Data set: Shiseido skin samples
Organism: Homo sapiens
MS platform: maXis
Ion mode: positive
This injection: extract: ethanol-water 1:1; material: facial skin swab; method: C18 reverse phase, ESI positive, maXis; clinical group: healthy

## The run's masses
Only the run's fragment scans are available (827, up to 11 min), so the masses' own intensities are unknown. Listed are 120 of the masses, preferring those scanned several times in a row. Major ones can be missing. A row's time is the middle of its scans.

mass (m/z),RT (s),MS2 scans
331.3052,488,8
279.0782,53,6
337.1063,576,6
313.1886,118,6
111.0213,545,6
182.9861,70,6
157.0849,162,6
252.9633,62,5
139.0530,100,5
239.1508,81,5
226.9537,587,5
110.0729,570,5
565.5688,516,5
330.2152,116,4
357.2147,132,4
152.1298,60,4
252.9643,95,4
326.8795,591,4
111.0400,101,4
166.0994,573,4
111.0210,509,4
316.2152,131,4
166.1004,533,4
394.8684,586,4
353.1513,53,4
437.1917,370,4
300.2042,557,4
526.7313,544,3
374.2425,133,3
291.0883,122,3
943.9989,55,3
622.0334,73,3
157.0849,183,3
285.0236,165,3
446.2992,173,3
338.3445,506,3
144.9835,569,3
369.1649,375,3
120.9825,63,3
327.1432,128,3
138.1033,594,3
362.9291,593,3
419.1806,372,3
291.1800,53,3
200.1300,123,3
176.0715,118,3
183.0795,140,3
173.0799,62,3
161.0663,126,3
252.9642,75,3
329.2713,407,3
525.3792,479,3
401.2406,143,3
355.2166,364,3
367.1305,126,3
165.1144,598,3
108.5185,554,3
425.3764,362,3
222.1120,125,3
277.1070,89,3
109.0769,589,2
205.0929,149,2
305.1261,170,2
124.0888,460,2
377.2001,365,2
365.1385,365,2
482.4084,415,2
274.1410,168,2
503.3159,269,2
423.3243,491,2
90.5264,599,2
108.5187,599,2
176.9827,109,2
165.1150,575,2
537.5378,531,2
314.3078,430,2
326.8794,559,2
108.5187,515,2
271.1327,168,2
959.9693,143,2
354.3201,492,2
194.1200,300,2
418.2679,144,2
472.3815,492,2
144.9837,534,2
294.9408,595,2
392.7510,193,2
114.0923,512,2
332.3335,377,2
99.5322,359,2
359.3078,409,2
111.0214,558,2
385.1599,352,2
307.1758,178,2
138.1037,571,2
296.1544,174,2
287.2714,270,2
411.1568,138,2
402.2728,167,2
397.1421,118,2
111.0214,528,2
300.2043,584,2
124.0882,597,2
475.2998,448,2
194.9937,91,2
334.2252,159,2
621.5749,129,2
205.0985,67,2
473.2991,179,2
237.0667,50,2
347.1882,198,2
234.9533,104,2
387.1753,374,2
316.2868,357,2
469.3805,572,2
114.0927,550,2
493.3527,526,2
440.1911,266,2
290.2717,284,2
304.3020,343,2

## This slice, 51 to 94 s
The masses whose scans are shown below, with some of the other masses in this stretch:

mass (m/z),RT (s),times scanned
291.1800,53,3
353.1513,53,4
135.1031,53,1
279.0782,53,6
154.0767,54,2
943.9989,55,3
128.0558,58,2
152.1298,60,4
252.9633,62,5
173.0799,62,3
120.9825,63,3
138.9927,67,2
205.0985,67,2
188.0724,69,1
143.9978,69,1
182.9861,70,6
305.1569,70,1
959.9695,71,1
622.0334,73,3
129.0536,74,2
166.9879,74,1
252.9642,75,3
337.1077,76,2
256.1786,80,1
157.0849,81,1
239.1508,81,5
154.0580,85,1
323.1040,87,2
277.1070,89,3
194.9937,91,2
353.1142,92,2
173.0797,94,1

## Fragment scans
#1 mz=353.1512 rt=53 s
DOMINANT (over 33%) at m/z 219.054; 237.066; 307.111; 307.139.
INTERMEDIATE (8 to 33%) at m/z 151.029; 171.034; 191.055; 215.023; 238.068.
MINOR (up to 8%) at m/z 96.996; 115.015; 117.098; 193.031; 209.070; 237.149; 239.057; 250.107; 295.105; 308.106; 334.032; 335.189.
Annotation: Best ion formula, uncertain: C20H21N2O4+. Confidence 0.71.
Assigned peaks: 115.015 C3H3N2O3+; 209.070 C13H9N2O+; 237.066 C14H9N2O2+; 250.107 C13H16NO4+; 295.105 C17H15N2O3+ loss of C3H6O; 307.111 C18H15N2O3+ loss of C2H6O

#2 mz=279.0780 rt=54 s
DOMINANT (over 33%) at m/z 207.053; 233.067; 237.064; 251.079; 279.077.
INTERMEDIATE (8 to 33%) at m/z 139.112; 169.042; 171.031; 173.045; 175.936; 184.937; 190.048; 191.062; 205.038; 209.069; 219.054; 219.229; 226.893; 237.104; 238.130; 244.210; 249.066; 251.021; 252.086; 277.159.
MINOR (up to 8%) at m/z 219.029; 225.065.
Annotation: Best ion formula, uncertain: C16H11N2O3+. This scan alone may not settle the call.

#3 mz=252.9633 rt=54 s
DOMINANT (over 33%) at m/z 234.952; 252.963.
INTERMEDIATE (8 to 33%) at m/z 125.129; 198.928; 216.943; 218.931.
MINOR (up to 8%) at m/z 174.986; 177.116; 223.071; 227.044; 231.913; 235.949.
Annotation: Reads as inorganic or metal-containing ion. Confidence 0.80.

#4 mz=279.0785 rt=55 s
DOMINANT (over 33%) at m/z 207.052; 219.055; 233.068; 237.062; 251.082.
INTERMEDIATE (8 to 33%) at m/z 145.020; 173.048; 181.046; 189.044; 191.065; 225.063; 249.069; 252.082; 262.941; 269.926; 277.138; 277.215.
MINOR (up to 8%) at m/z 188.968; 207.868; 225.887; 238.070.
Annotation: Best ion formula, uncertain: C16H11N2O3+. This scan alone may not settle the call.

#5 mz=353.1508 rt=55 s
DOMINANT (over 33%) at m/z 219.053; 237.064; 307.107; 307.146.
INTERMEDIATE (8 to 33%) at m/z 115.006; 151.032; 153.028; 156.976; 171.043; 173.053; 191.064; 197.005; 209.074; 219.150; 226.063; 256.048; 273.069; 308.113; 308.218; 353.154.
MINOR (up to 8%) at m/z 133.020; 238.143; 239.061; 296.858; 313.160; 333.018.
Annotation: Likely formula C20H20N2O4 ([M+H]+, ion C20H21N2O4+). This scan alone may not settle the call. Confidence 0.71.
Assigned peaks: 153.028 C6H5N2O3+; 171.043 C11H7O2+; 237.064 C14H9N2O2+; 273.069 C17H9N2O2+; 307.107 C18H15N2O3+ loss of C2H6O; 307.146 C19H19N2O2+ loss of CH2O2; 353.154 precursor

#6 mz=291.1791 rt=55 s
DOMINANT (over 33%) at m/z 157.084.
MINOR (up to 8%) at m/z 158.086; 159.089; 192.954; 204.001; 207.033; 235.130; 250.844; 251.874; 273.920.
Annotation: Best ion formula, uncertain: C12H28NaO6+. Confidence 0.89.
Assigned peaks: 157.084 C6H14NaO3+

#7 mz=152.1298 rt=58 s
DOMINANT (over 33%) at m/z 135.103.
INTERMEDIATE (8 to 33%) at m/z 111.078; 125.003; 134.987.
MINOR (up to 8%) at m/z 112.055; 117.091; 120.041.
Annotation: Likely formula C6H14O3 ([M+NH4]+, ion C6H18NO3+). This scan alone may not settle the call. Confidence 0.86.
Assigned peaks: 117.091 C6H13O2+ loss of H2O + NH3; 135.103 C6H15O3+ loss of NH3
Candidates for C6H14O3 [M+NH4]+, with the chance of each: 2-(2-Ethoxyethoxy)ethanol, CCOCCOCCO, p=0.22; 1,1'-oxydi-2-propanol, CC(O)COCC(C)O, p=0.05; 3-(3-hydroxypropoxy)propan-1-ol, OCCCOCCCO, p=0.04; none of these, p=0.69

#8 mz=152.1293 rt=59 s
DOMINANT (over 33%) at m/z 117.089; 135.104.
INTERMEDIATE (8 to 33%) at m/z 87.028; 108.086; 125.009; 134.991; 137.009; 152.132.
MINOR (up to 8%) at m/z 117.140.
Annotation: The ion is C6H18NO3+. This scan alone may not settle the call.

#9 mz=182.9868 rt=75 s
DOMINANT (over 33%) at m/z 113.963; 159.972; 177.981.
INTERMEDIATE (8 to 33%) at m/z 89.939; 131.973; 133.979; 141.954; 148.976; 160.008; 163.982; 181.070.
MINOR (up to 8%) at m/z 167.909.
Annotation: Reads as inorganic or metal-containing ion. This scan alone may not settle the call. Confidence 0.78.

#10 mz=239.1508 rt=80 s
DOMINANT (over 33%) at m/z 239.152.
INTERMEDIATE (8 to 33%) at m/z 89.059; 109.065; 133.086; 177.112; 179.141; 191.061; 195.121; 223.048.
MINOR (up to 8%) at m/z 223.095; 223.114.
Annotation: Tentatively pentaethylene glycol, OCCOCCOCCOCCOCCO (C10H22O6, [M+H]+). Confidence 0.69.
Assigned peaks: 89.059 C4H9O2+; 109.065 C7H9O+; 133.086 C6H13O3+; 177.112 C8H17O4+ loss of C2H6O2; 195.121 C8H19O5+ loss of C2H4O; 239.152 precursor
Candidates for C10H22O6 [M+H]+, with the chance of each: pentaethylene glycol, OCCOCCOCCOCCOCCO, p=0.69; none of these, p=0.31

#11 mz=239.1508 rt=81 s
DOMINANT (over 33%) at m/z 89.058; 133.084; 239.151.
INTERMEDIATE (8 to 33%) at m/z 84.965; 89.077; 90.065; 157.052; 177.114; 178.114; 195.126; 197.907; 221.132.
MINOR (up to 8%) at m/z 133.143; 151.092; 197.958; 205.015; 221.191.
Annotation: The ion is C10H23O6+. This scan alone may not settle the call.

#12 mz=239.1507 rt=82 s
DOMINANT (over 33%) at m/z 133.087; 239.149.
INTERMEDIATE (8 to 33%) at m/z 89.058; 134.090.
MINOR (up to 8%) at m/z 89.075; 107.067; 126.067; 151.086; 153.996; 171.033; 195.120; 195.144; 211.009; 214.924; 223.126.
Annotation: Tentatively pentaethylene glycol, OCCOCCOCCOCCOCCO (C10H22O6, [M+H]+). Confidence 0.52.
Assigned peaks: 89.058 C4H9O2+; 133.087 C6H13O3+; 239.149 precursor
Candidates for C10H22O6 [M+H]+, with the chance of each: pentaethylene glycol, OCCOCCOCCOCCOCCO, p=0.52; none of these, p=0.48

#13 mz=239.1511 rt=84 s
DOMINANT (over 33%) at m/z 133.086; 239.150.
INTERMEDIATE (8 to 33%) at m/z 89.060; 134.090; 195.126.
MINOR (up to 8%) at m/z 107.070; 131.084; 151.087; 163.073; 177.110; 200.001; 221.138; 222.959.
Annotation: Likely pentaethylene glycol, OCCOCCOCCOCCOCCO (C10H22O6, [M+H]+). Confidence 0.90.
Assigned peaks: 89.060 C4H9O2+; 107.070 C4H11O3+; 131.084 C10H11+; 133.086 C6H13O3+; 177.110 C8H17O4+ loss of C2H6O2; 221.138 C10H21O5+ loss of H2O; 239.150 precursor
Candidates for C10H22O6 [M+H]+, with the chance of each: pentaethylene glycol, OCCOCCOCCOCCOCCO, p=0.90; none of these, p=0.10

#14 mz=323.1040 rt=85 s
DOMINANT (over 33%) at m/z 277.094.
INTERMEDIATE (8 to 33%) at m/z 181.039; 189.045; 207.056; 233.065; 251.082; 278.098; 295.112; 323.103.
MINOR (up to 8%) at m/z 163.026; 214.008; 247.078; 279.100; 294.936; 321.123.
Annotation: Best ion formula, uncertain: C18H15N2O4+. This scan alone may not settle the call. Confidence 0.73.
Assigned peaks: 207.056 C13H7N2O+; 251.082 C15H11N2O2+ loss of C3H4O2; 277.094 C17H13N2O2+ loss of CH2O2; 323.103 precursor
Candidates for C18H14N2O4 [M+H]+, with the chance of each: CC(C(=O)O)N1C(=O)c2ccccc2N2C(=O)c3ccccc3C21 (in silico), p=0.12; none of these, p=0.88

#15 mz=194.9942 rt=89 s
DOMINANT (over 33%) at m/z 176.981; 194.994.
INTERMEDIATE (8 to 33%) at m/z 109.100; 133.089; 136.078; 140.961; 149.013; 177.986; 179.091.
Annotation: Reads as inorganic or metal-containing ion. This scan alone may not settle the call. Confidence 0.72.

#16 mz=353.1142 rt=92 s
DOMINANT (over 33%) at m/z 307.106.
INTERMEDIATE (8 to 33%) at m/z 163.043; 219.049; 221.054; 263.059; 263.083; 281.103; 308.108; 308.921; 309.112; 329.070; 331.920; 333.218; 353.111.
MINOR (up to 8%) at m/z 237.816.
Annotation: Best ion formula, uncertain: C19H17N2O5+. This scan alone may not settle the call. Confidence 0.71.
Assigned peaks: 221.054 C10H9N2O4+; 263.083 C16H11N2O2+ loss of C3H6O3; 307.106 C18H15N2O3+ loss of CH2O2; 353.111 precursor

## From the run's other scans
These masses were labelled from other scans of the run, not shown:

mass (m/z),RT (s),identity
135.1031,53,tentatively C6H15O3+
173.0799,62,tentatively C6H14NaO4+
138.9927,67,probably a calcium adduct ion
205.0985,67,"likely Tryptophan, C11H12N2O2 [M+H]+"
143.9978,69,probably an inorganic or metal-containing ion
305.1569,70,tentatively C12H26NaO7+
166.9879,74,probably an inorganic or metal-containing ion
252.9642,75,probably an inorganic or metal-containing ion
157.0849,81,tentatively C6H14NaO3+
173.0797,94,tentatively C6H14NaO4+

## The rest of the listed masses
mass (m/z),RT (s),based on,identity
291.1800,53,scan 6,tentatively C12H28NaO6+
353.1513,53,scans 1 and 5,probably C20H20N2O4 [M+H]+
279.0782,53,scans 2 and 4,tentatively C16H11N2O3+
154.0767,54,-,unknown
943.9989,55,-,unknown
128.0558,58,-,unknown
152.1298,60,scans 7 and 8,probably C6H14O3 [M+NH4]+
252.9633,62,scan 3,probably an inorganic or metal-containing ion
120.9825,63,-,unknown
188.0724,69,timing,probably [M+H-NH3]+ of the molecule that gives 205.0985 (likely Tryptophan)
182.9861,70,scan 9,probably an inorganic or metal-containing ion
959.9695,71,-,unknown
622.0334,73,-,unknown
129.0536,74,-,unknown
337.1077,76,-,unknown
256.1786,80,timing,"probably [M+NH4]+ of the molecule that gives 239.1508 (likely pentaethylene glycol), usually a lab contaminant"
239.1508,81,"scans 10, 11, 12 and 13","likely pentaethylene glycol, C10H22O6 [M+H]+, usually a lab contaminant"
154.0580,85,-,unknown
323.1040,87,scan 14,tentatively C18H15N2O4+
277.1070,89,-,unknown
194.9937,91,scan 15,probably an inorganic or metal-containing ion
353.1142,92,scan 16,tentatively C19H17N2O5+

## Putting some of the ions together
- At 67 s, 2 masses probably come from one molecule, likely Tryptophan (C11H12N2O2): 205.0985 [M+H]+ and 188.0724 [M+H-NH3]+.
- At 81 s, 2 masses probably come from one molecule, likely pentaethylene glycol (C10H22O6), usually a lab contaminant: 239.1508 [M+H]+ and 256.1786 [M+NH4]+.